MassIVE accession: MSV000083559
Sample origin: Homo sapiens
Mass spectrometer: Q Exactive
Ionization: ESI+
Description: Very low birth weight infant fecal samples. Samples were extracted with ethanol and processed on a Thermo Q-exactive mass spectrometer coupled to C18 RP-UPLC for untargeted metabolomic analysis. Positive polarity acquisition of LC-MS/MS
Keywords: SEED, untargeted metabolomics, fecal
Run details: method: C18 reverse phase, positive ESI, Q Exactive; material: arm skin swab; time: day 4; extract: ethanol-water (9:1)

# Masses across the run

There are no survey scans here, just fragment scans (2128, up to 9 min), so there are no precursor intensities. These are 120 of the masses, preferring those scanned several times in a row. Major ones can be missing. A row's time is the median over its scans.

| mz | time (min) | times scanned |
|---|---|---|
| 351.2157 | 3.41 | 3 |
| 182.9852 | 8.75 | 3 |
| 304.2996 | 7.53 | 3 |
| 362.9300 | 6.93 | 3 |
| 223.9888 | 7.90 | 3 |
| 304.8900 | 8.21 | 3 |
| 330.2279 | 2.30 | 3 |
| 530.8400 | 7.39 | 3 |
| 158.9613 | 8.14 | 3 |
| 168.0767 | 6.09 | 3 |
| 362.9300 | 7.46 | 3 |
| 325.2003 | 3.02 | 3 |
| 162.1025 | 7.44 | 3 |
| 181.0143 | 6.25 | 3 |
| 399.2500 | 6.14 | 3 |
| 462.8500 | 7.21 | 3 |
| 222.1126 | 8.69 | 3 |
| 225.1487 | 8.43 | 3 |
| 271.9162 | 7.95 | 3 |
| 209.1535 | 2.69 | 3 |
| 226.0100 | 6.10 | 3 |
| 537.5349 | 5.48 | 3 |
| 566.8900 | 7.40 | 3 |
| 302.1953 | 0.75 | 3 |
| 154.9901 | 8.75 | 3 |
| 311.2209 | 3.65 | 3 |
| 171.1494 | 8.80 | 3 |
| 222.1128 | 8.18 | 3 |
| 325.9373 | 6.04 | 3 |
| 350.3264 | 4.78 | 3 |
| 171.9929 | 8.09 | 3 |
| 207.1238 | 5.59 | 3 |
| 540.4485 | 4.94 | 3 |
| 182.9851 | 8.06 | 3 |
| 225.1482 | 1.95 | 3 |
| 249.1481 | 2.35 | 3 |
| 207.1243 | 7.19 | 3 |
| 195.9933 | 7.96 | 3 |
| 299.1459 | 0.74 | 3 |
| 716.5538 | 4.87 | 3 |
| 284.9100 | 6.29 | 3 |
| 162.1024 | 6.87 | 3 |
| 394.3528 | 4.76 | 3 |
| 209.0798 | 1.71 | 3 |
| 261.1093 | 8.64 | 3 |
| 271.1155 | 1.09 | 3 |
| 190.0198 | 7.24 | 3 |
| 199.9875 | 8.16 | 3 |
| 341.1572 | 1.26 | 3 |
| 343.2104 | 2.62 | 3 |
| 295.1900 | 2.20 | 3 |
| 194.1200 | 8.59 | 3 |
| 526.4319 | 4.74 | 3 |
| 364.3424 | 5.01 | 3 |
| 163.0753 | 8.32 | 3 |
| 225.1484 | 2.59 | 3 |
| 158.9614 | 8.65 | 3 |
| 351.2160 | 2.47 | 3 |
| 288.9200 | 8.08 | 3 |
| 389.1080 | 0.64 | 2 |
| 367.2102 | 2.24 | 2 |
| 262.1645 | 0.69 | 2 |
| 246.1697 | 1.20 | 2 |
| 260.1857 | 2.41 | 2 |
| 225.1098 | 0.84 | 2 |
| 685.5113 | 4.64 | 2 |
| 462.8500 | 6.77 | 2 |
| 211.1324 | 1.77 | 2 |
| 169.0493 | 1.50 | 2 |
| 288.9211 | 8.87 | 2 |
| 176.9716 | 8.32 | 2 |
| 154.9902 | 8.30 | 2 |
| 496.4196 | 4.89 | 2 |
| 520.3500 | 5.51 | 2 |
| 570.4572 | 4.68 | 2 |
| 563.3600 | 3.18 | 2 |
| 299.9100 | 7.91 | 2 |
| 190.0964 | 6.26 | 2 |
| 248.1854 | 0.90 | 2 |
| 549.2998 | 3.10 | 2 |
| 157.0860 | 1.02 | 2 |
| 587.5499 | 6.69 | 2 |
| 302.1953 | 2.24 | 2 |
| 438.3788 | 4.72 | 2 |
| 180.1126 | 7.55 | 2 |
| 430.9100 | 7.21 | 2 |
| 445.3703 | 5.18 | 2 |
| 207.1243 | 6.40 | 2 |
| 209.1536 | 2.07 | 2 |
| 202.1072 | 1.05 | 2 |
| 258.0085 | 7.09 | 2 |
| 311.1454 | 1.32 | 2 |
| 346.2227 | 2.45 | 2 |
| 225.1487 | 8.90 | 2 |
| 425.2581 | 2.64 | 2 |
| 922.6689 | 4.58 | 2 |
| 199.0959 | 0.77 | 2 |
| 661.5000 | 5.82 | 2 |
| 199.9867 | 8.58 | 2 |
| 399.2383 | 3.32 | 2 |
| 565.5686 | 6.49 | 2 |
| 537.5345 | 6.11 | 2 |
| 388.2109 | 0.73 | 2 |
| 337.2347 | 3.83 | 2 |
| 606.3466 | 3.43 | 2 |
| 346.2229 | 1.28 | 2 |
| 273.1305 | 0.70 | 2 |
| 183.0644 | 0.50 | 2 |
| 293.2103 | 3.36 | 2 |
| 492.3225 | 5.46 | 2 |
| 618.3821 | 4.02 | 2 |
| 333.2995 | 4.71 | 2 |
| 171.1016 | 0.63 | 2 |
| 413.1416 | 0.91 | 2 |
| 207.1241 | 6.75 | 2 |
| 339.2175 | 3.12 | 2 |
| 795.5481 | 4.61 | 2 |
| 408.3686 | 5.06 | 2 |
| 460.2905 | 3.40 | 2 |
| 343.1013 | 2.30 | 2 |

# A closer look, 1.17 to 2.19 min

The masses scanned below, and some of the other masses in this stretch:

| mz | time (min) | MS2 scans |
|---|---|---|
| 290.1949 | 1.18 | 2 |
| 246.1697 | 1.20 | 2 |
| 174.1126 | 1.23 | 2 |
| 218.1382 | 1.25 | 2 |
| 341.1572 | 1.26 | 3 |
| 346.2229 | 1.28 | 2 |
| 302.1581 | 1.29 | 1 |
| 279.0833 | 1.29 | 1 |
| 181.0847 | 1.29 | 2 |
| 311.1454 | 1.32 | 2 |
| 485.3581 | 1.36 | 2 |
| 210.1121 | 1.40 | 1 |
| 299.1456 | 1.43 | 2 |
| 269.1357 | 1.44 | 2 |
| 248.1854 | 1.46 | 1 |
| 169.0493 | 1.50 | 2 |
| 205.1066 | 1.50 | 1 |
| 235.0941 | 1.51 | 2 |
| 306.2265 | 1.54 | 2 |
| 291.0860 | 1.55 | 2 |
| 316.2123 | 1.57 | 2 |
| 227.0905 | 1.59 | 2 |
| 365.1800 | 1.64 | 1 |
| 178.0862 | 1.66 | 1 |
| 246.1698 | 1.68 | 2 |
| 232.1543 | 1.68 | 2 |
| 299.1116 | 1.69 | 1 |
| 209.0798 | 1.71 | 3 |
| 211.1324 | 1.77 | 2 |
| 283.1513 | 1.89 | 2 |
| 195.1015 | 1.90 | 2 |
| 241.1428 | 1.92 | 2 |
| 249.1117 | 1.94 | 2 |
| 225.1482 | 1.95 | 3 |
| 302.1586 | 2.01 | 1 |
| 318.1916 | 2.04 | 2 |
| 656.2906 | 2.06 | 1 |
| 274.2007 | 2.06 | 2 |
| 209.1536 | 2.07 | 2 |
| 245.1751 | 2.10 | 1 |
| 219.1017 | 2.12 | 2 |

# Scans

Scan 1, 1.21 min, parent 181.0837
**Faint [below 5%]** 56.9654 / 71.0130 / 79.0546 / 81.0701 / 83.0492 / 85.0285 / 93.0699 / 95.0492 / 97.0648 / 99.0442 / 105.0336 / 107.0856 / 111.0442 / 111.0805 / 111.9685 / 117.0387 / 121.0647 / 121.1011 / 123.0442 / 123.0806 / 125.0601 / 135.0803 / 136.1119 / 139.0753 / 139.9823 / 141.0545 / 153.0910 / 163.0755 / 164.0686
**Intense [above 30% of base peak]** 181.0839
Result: Tentative composition C8H14NaO3+.

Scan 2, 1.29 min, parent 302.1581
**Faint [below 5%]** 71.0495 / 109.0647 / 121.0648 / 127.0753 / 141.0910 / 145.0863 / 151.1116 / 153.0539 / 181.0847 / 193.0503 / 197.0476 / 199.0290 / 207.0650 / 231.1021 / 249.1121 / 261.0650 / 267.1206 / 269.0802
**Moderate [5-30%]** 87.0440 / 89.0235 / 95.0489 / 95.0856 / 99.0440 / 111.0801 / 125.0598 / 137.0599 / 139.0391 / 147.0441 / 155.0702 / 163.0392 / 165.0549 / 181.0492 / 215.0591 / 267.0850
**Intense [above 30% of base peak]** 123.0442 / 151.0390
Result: C14H24NO6+; most likely C14H20O6 as [M+NH4]+. No structure assigned. (p = 0.91).
Peak assignments:
  m/z 249.1121 C14H17O4+ (2 H2O + NH3 lost)
  m/z 165.0549 C9H9O3+
  m/z 163.0392 C9H7O3+
  m/z 155.0702 C8H11O3+
  m/z 153.0539 C8H9O3+
  m/z 151.0390 C8H7O3+
  m/z 147.0441 C9H7O2+
  m/z 145.0863 C7H13O3+
  m/z 141.0910 C8H13O2+
  m/z 139.0391 C7H7O3+
  m/z 137.0599 C8H9O2+
  m/z 127.0753 C7H11O2+
  m/z 125.0598 C7H9O2+
  m/z 123.0442 C7H7O2+
  m/z 121.0648 C8H9O+
  m/z 111.0801 C7H11O+
  m/z 109.0647 C7H9O+
  m/z 99.0440 C5H7O2+
  m/z 95.0856 C7H11+
  m/z 95.0489 C6H7O+
  m/z 89.0235 C3H5O3+
  m/z 87.0440 C4H7O2+
  m/z 71.0495 C4H7O+

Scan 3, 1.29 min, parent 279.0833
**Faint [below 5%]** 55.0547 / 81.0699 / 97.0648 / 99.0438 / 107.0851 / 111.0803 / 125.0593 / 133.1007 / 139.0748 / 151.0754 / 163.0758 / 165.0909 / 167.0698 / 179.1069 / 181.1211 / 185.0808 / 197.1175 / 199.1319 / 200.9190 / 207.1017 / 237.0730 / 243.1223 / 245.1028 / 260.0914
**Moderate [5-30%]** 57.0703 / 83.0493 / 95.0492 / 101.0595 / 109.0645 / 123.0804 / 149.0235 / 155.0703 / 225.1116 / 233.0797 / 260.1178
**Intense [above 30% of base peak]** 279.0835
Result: C12H16NaO6+; most likely C12H16O6 as [M+Na]+. No structure assigned. (p = 0.92).
Peak assignments:
  m/z 279.0835 C12H16NaO6+ precursor
  m/z 237.0730 C10H14NaO5+ (C2H2O lost)
  m/z 233.0797 C11H14NaO4+ (CH2O2 lost)
  m/z 185.0808 C9H13O4+ (C3H3NaO2 lost)
  m/z 167.0698 C9H11O3+
  m/z 165.0909 C10H13O2+
  m/z 163.0758 C10H11O2+
  m/z 155.0703 C8H11O3+
  m/z 151.0754 C9H11O2+
  m/z 149.0235 C8H5O3+
  m/z 139.0748 C8H11O2+
  m/z 125.0593 C7H9O2+
  m/z 111.0803 C7H11O+
  m/z 109.0645 C7H9O+
  m/z 107.0851 C8H11+
  m/z 101.0595 C5H9O2+
  m/z 99.0438 C5H7O2+
  m/z 97.0648 C6H9O+
  m/z 95.0492 C6H7O+
  m/z 83.0493 C5H7O+
  m/z 81.0699 C6H9+
  m/z 57.0703 C4H9+
  m/z 55.0547 C4H7+

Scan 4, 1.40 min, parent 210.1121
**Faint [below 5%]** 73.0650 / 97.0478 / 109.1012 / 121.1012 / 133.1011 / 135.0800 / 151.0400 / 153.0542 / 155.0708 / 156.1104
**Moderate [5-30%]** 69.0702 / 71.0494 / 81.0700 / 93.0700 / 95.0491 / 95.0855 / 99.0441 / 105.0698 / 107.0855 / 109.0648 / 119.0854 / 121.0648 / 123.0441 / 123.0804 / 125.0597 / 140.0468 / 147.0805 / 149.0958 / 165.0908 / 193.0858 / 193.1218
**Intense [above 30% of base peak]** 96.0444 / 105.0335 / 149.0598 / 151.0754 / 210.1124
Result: Ion formula C11H16NO3+; adduct and structure open. (p = 0.99).
Peak assignments:
  m/z 210.1124 C11H16NO3+ precursor
  m/z 193.0858 C11H13O3+ (NH3 lost)
  m/z 165.0908 C10H13O2+ (CH3NO lost)
  m/z 155.0708 C8H11O3+ (C3H5N lost)
  m/z 151.0754 C9H11O2+ (C2H5NO lost)
  m/z 149.0598 C9H9O2+ (C2H7NO lost)
  m/z 147.0805 C10H11O+ (CH5NO2 lost)
  m/z 125.0597 C7H9O2+ (C4H7NO lost)
  m/z 123.0441 C7H7O2+ (C4H9NO lost)
  m/z 121.0648 C8H9O+ (C3H7NO2 lost)
  m/z 119.0854 C9H11+ (C2H5NO3 lost)
  m/z 109.0648 C7H9O+
  m/z 107.0855 C8H11+
  m/z 105.0698 C8H9+
  m/z 105.0335 C7H5O+
  m/z 99.0441 C5H7O2+
  m/z 96.0444 C5H6NO+
  m/z 95.0855 C7H11+
  m/z 95.0491 C6H7O+
  m/z 93.0700 C7H9+
  m/z 81.0700 C6H9+
  m/z 71.0494 C4H7O+
  m/z 69.0702 C5H9+

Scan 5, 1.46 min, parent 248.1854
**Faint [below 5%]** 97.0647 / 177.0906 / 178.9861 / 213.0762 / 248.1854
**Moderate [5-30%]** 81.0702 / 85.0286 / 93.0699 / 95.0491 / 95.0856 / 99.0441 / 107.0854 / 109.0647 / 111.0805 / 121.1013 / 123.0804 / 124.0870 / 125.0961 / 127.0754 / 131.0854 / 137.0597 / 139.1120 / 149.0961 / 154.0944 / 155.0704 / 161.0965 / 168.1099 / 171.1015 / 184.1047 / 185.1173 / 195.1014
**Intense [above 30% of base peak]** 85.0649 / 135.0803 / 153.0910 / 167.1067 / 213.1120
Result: C12H26NO4+; most likely C12H22O4 as [M+NH4]+. No structure assigned. (p = 0.91).
Peak assignments:
  m/z 248.1854 C12H26NO4+ precursor
  m/z 185.1173 C10H17O3+
  m/z 171.1015 C9H15O3+
  m/z 167.1067 C10H15O2+
  m/z 153.0910 C9H13O2+
  m/z 139.1120 C9H15O+
  m/z 131.0854 C10H11+
  m/z 127.0754 C7H11O2+
  m/z 111.0805 C7H11O+
  m/z 109.0647 C7H9O+
  m/z 107.0854 C8H11+
  m/z 99.0441 C5H7O2+
  m/z 97.0647 C6H9O+
  m/z 95.0856 C7H11+
  m/z 95.0491 C6H7O+
  m/z 93.0699 C7H9+
  m/z 85.0649 C5H9O+
  m/z 85.0286 C4H5O2+
  m/z 81.0702 C6H9+

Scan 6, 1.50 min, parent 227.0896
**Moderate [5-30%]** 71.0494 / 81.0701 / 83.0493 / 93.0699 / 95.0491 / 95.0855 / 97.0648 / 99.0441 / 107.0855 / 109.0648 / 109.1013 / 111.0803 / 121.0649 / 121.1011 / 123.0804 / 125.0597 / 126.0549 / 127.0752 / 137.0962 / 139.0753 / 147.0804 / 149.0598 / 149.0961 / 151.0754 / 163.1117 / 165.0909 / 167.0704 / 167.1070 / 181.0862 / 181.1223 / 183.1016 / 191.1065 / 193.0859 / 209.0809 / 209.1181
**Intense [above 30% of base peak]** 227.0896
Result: C9H16NaO5+; most likely C9H16O5 as [M+Na]+. No structure assigned. This ion alone may not settle the call. (p = 0.92).
Peak assignments:
  m/z 227.0896 C9H16NaO5+ precursor
  m/z 167.0704 C9H11O3+
  m/z 151.0754 C9H11O2+
  m/z 149.0598 C9H9O2+
  m/z 139.0753 C8H11O2+
  m/z 127.0752 C7H11O2+
  m/z 125.0597 C7H9O2+
  m/z 121.0649 C8H9O+
  m/z 111.0803 C7H11O+
  m/z 109.1013 C8H13+
  m/z 109.0648 C7H9O+
  m/z 107.0855 C8H11+
  m/z 99.0441 C5H7O2+
  m/z 97.0648 C6H9O+
  m/z 95.0855 C7H11+
  m/z 95.0491 C6H7O+
  m/z 93.0699 C7H9+
  m/z 83.0493 C5H7O+
  m/z 81.0701 C6H9+
  m/z 71.0494 C4H7O+

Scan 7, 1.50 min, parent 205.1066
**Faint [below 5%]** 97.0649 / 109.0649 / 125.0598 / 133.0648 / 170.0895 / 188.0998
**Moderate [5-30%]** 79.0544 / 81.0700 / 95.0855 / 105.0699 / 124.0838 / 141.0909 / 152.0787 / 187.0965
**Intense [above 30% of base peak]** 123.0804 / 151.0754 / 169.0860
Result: C9H17O5+; most likely C9H16O5 as [M+H]+. No structure assigned. (p = 0.97).
Peak assignments:
  m/z 187.0965 C9H15O4+ (H2O lost)
  m/z 169.0860 C9H13O3+ (2 H2O lost)
  m/z 151.0754 C9H11O2+ (3 H2O lost)
  m/z 141.0909 C8H13O2+ (CH2O2 + H2O lost)
  m/z 105.0699 C8H9+
  m/z 95.0855 C7H11+
  m/z 81.0700 C6H9+
  m/z 79.0544 C6H7+

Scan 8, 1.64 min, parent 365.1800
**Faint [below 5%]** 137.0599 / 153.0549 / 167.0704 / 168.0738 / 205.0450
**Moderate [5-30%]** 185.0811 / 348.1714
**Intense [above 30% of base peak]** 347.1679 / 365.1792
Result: C16H29O9+; most likely C16H28O9 as [M+H]+. No structure assigned. This ion alone may not settle the call. (p = 0.71).
Peak assignments:
  m/z 365.1792 C16H29O9+ precursor
  m/z 347.1679 C16H27O8+ (H2O lost)
  m/z 185.0811 C9H13O4+
  m/z 167.0704 C9H11O3+
  m/z 153.0549 C8H9O3+

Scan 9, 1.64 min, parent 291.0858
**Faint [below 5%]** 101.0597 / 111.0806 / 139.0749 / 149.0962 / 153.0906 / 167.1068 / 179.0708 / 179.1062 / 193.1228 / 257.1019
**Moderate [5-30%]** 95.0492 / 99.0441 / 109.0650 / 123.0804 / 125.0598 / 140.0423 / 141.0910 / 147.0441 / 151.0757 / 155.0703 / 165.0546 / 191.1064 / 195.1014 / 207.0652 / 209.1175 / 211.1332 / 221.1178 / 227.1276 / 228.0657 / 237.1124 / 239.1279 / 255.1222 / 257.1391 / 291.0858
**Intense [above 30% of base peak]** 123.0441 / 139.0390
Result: Ion formula C15H15O6+; adduct and structure open. (p = 1.00).
Candidates for C15H14O6 [M+H]+, with the chance of each:
  epicatechin, Oc1cc(O)c2c(c1)OC(c1ccc(O)c(O)c1)C(O)C2: 0.34
  3`,4,4`,5,7-Pentahydroxyflavan, Oc1cc(O)c2c(c1)OC(c1ccc(O)c(O)c1)CC2O: 0.05
  2-(2,3-dihydroxyphenyl)-3,4-dihydro-2H-chromene-3,5,7-triol, Oc1cc(O)c2c(c1)OC(c1cccc(O)c1O)C(O)C2: 0.04
  none of these: 0.57
Peak assignments:
  m/z 291.0858 C15H15O6+ precursor
  m/z 207.0652 C11H11O4+ (C4H4O2 lost)
  m/z 191.1064 C12H15O2+ (C3O4 lost)
  m/z 179.0708 C10H11O3+
  m/z 165.0546 C9H9O3+
  m/z 155.0703 C8H11O3+
  m/z 151.0757 C9H11O2+
  m/z 147.0441 C9H7O2+
  m/z 139.0749 C8H11O2+
  m/z 139.0390 C7H7O3+
  m/z 125.0598 C7H9O2+
  m/z 123.0441 C7H7O2+
  m/z 111.0806 C7H11O+
  m/z 109.0650 C7H9O+
  m/z 101.0597 C5H9O2+
  m/z 99.0441 C5H7O2+
  m/z 95.0492 C6H7O+

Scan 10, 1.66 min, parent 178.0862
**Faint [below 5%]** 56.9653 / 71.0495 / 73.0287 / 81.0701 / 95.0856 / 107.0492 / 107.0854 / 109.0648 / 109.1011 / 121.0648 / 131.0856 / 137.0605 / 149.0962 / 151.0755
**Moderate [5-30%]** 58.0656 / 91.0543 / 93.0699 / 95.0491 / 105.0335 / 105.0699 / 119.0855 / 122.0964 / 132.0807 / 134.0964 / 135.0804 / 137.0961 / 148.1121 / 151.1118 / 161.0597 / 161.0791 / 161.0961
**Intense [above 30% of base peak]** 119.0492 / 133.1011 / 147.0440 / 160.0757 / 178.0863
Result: C10H12NO2+; most likely C10H11NO2 as [M+H]+. No structure assigned. (p = 0.87).
Peak assignments:
  m/z 178.0863 C10H12NO2+ precursor
  m/z 161.0597 C10H9O2+ (NH3 lost)
  m/z 160.0757 C10H10NO+ (H2O lost)
  m/z 151.0755 C9H11O2+ (HCN lost)
  m/z 147.0440 C9H7O2+ (CH5N lost)
  m/z 137.0605 C8H9O2+ (C2H3N lost)
  m/z 134.0964 C9H12N+ (CO2 lost)
  m/z 132.0807 C9H10N+ (CH2O2 lost)
  m/z 122.0964 C8H12N+ (C2O2 lost)
  m/z 121.0648 C8H9O+ (C2H3NO lost)
  m/z 119.0855 C9H11+ (CHNO2 lost)
  m/z 119.0492 C8H7O+ (C2H5NO lost)
  m/z 109.0648 C7H9O+ (C3H3NO lost)
  m/z 107.0854 C8H11+ (C2HNO2 lost)
  m/z 107.0492 C7H7O+ (C3H5NO lost)
  m/z 105.0699 C8H9+ (C2H3NO2 lost)
  m/z 105.0335 C7H5O+ (C3H7NO lost)
  m/z 95.0856 C7H11+ (C3HNO2 lost)
  m/z 95.0491 C6H7O+ (C4H5NO lost)
  m/z 93.0699 C7H9+ (C3H3NO2 lost)
  m/z 91.0543 C7H7+ (C3H5NO2 lost)
  m/z 81.0701 C6H9+ (C4H3NO2 lost)
  m/z 73.0287 C3H5O2+
  m/z 71.0495 C4H7O+
  m/z 58.0656 C3H8N+

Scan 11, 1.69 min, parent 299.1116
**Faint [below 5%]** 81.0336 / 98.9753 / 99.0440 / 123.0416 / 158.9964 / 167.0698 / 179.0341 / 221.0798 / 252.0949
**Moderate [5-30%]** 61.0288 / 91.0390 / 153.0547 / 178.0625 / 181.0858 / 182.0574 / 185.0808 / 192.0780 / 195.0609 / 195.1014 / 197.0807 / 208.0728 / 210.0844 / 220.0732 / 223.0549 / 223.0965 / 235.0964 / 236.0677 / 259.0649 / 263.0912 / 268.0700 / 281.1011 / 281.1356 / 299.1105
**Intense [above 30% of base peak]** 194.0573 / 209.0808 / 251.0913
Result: Ion formula C14H19O7+; adduct and structure open. (p = 0.98).
Peak assignments:
  m/z 299.1105 C14H19O7+ precursor
  m/z 281.1011 C14H17O6+ (H2O lost)
  m/z 263.0912 C14H15O5+ (2 H2O lost)
  m/z 251.0913 C13H15O5+ (CH4O2 lost)
  m/z 236.0677 C12H12O5+•
  m/z 235.0964 C13H15O4+ (CH2O2 + H2O lost)
  m/z 223.0965 C12H15O4+ (C2H4O3 lost)
  m/z 221.0798 C12H13O4+ (C2H6O3 lost)
  m/z 220.0732 C12H12O4+•
  m/z 209.0808 C11H13O4+ (C3H6O3 lost)
  m/z 208.0728 C11H12O4+•
  m/z 197.0807 C10H13O4+
  m/z 195.1014 C11H15O3+
  m/z 194.0573 C10H10O4+•
  m/z 192.0780 C11H12O3+•
  m/z 185.0808 C9H13O4+
  m/z 181.0858 C10H13O3+
  m/z 179.0341 C9H7O4+
  m/z 178.0625 C10H10O3+•
  m/z 167.0698 C9H11O3+
  m/z 153.0547 C8H9O3+
  m/z 99.0440 C5H7O2+
  m/z 91.0390 C3H7O3+
  m/z 81.0336 C5H5O+
  m/z 61.0288 C2H5O2+

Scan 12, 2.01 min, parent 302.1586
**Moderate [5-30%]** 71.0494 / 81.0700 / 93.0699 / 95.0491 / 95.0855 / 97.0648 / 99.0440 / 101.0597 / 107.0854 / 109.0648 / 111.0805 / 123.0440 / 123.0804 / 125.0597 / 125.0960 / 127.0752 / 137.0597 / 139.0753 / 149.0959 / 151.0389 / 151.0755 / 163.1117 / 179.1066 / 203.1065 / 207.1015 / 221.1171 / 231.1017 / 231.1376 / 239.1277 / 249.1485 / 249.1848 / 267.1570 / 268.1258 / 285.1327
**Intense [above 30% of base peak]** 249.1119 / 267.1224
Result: C14H24NO6+; most likely C14H20O6 as [M+NH4]+. No structure assigned. (p = 0.99).
Peak assignments:
  m/z 285.1327 C14H21O6+ (NH3 lost)
  m/z 267.1224 C14H19O5+ (H2O + NH3 lost)
  m/z 249.1119 C14H17O4+ (2 H2O + NH3 lost)
  m/z 239.1277 C13H19O4+ (CH5NO2 lost)
  m/z 231.1017 C14H15O3+
  m/z 221.1171 C13H17O3+
  m/z 207.1015 C12H15O3+
  m/z 203.1065 C13H15O2+
  m/z 179.1066 C11H15O2+
  m/z 163.1117 C11H15O+
  m/z 151.0755 C9H11O2+
  m/z 151.0389 C8H7O3+
  m/z 139.0753 C8H11O2+
  m/z 137.0597 C8H9O2+
  m/z 127.0752 C7H11O2+
  m/z 125.0597 C7H9O2+
  m/z 123.0440 C7H7O2+
  m/z 111.0805 C7H11O+
  m/z 109.0648 C7H9O+
  m/z 107.0854 C8H11+
  m/z 101.0597 C5H9O2+
  m/z 99.0440 C5H7O2+
  m/z 97.0648 C6H9O+
  m/z 95.0855 C7H11+
  m/z 95.0491 C6H7O+
  m/z 93.0699 C7H9+
  m/z 81.0700 C6H9+
  m/z 71.0494 C4H7O+

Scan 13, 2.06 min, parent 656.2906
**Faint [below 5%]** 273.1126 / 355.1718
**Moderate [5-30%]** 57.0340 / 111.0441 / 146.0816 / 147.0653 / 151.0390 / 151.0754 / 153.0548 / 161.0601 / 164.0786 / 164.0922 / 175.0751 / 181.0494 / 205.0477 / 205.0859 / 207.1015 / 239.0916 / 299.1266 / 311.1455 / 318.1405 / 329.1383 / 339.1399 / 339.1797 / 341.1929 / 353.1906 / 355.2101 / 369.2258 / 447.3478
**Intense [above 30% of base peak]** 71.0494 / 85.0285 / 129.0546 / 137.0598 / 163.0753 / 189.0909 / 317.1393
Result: C31H46NO14+; most likely C31H42O14 as [M+NH4]+. No structure assigned. (p = 0.95).
Peak assignments:
  m/z 369.2258 C20H33O6+
  m/z 355.2101 C19H31O6+
  m/z 353.1906 C26H25O+
  m/z 339.1797 C18H27O6+
  m/z 339.1399 C24H19O2+
  m/z 329.1383 C19H21O5+
  m/z 317.1393 C18H21O5+
  m/z 299.1266 C18H19O4+
  m/z 273.1126 C16H17O4+
  m/z 239.0916 C12H15O5+
  m/z 207.1015 C12H15O3+
  m/z 205.0859 C12H13O3+
  m/z 189.0909 C12H13O2+
  m/z 181.0494 C9H9O4+
  m/z 175.0751 C11H11O2+
  m/z 164.0922 C6H14NO4+
  m/z 163.0753 C10H11O2+
  m/z 161.0601 C10H9O2+
  m/z 153.0548 C8H9O3+
  m/z 151.0754 C9H11O2+
  m/z 151.0390 C8H7O3+
  m/z 147.0653 C6H11O4+
  m/z 137.0598 C8H9O2+
  m/z 129.0546 C6H9O3+
  m/z 111.0441 C6H7O2+
  m/z 85.0285 C4H5O2+
  m/z 71.0494 C4H7O+
  m/z 57.0340 C3H5O+

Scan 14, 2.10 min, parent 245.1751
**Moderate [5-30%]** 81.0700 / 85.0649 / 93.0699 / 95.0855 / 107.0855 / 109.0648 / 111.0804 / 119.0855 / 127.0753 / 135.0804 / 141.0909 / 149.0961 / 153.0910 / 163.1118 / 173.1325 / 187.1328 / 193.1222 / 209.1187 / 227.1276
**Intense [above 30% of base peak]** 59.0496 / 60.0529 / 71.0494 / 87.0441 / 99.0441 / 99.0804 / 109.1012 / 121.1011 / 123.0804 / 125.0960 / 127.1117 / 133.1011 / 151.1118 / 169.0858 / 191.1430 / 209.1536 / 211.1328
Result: C13H25O4+; most likely C13H24O4 as [M+H]+. No structure assigned. (p = 0.96).
Peak assignments:
  m/z 211.1328 C12H19O3+
  m/z 209.1536 C13H21O2+ (2 H2O lost)
  m/z 193.1222 C12H17O2+
  m/z 191.1430 C13H19O+ (3 H2O lost)
  m/z 187.1328 C10H19O3+ (C3H6O lost)
  m/z 173.1325 C13H17+
  m/z 163.1118 C11H15O+
  m/z 151.1118 C10H15O+
  m/z 141.0909 C8H13O2+
  m/z 127.1117 C8H15O+
  m/z 127.0753 C7H11O2+
  m/z 119.0855 C9H11+
  m/z 111.0804 C7H11O+
  m/z 109.1012 C8H13+
  m/z 109.0648 C7H9O+
  m/z 107.0855 C8H11+
  m/z 99.0804 C6H11O+
  m/z 99.0441 C5H7O2+
  m/z 95.0855 C7H11+
  m/z 93.0699 C7H9+
  m/z 87.0441 C4H7O2+
  m/z 85.0649 C5H9O+
  m/z 81.0700 C6H9+
  m/z 71.0494 C4H7O+
  m/z 59.0496 C3H7O+

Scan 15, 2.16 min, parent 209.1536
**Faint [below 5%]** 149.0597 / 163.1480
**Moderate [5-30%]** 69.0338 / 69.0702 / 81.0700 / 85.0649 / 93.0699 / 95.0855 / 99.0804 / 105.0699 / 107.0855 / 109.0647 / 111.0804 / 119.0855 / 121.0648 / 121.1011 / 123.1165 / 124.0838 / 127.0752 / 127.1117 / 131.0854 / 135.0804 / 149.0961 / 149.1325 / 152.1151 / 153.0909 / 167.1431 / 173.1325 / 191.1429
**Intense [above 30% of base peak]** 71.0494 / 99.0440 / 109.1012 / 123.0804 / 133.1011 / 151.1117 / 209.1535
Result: Appears at about the same time as scan 14, and the two masses fit one molecule, C13H24O4, as [M+H]+ there and [M+H-2H2O]+ here. So this ion is probably C13H21O2+.
Peak assignments:
  m/z 209.1535 C13H21O2+ precursor
  m/z 191.1429 C13H19O+ (H2O lost)
  m/z 173.1325 C13H17+ (2 H2O lost)
  m/z 167.1431 C11H19O+ (C2H2O lost)
  m/z 163.1480 C12H19+ (CH2O2 lost)
  m/z 153.0909 C9H13O2+ (C4H8 lost)
  m/z 151.1117 C10H15O+ (C3H6O lost)
  m/z 149.1325 C11H17+ (C2H4O2 lost)
  m/z 131.0854 C10H11+
  m/z 127.1117 C8H15O+ (C5H6O lost)
  m/z 127.0752 C7H11O2+ (C6H10 lost)
  m/z 123.1165 C9H15+ (C4H6O2 lost)
  m/z 121.0648 C8H9O+ (C5H12O lost)
  m/z 119.0855 C9H11+ (C4H10O2 lost)
  m/z 111.0804 C7H11O+ (C6H10O lost)
  m/z 109.1012 C8H13+
  m/z 109.0647 C7H9O+
  m/z 107.0855 C8H11+
  m/z 105.0699 C8H9+
  m/z 99.0804 C6H11O+
  m/z 99.0440 C5H7O2+
  m/z 95.0855 C7H11+
  m/z 93.0699 C7H9+
  m/z 85.0649 C5H9O+
  m/z 81.0700 C6H9+
  m/z 71.0494 C4H7O+
  m/z 69.0702 C5H9+
  m/z 69.0338 C4H5O+

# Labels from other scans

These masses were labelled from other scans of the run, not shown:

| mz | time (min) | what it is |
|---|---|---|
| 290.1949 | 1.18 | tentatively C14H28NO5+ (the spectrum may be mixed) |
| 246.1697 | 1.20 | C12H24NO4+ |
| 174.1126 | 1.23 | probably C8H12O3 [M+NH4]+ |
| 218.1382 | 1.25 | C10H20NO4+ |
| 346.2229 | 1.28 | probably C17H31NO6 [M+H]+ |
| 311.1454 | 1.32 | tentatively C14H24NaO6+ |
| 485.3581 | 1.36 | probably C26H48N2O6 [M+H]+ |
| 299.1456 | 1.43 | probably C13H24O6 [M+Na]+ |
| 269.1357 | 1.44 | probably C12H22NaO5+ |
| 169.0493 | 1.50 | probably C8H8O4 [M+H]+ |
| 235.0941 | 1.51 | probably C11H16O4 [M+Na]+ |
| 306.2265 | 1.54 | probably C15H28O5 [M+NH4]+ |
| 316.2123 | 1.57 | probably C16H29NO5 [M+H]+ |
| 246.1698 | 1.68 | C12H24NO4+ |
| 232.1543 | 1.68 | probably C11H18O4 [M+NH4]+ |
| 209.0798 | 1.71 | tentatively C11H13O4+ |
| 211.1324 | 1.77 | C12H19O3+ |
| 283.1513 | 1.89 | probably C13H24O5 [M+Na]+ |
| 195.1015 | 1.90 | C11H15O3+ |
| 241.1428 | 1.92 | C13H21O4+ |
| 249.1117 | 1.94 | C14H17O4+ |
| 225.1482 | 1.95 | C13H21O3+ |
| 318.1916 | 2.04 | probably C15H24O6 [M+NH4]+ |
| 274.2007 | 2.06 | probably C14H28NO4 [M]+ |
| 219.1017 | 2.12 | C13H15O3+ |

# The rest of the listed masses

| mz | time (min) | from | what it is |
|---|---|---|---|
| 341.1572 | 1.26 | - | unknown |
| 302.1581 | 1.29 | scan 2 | probably C14H20O6 [M+NH4]+ |
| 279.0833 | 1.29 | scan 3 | probably C12H16O6 [M+Na]+ |
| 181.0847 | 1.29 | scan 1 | tentatively C8H14NaO3+ |
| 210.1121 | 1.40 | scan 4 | C11H16NO3+ |
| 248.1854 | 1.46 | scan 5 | probably C12H22O4 [M+NH4]+ |
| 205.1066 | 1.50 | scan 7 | probably C9H16O5 [M+H]+ |
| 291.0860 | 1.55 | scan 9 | C15H15O6+ |
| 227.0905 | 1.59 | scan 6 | probably C9H16O5 [M+Na]+ |
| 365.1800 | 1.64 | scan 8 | probably C16H28O9 [M+H]+ |
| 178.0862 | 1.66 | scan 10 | probably C10H11NO2 [M+H]+ |
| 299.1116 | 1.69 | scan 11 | C14H19O7+ |
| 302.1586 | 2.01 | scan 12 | probably C14H20O6 [M+NH4]+ |
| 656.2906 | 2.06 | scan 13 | probably C31H42O14 [M+NH4]+ |
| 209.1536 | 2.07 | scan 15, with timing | probably [M+H-2H2O]+ of the molecule that gives 245.1751 (C13H24O4) |
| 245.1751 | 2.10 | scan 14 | probably C13H24O4 [M+H]+ |

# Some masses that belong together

- At 2.10 min, 2 masses probably come from one molecule, C13H24O4: 245.1751 [M+H]+ and 209.1536 [M+H-2H2O]+.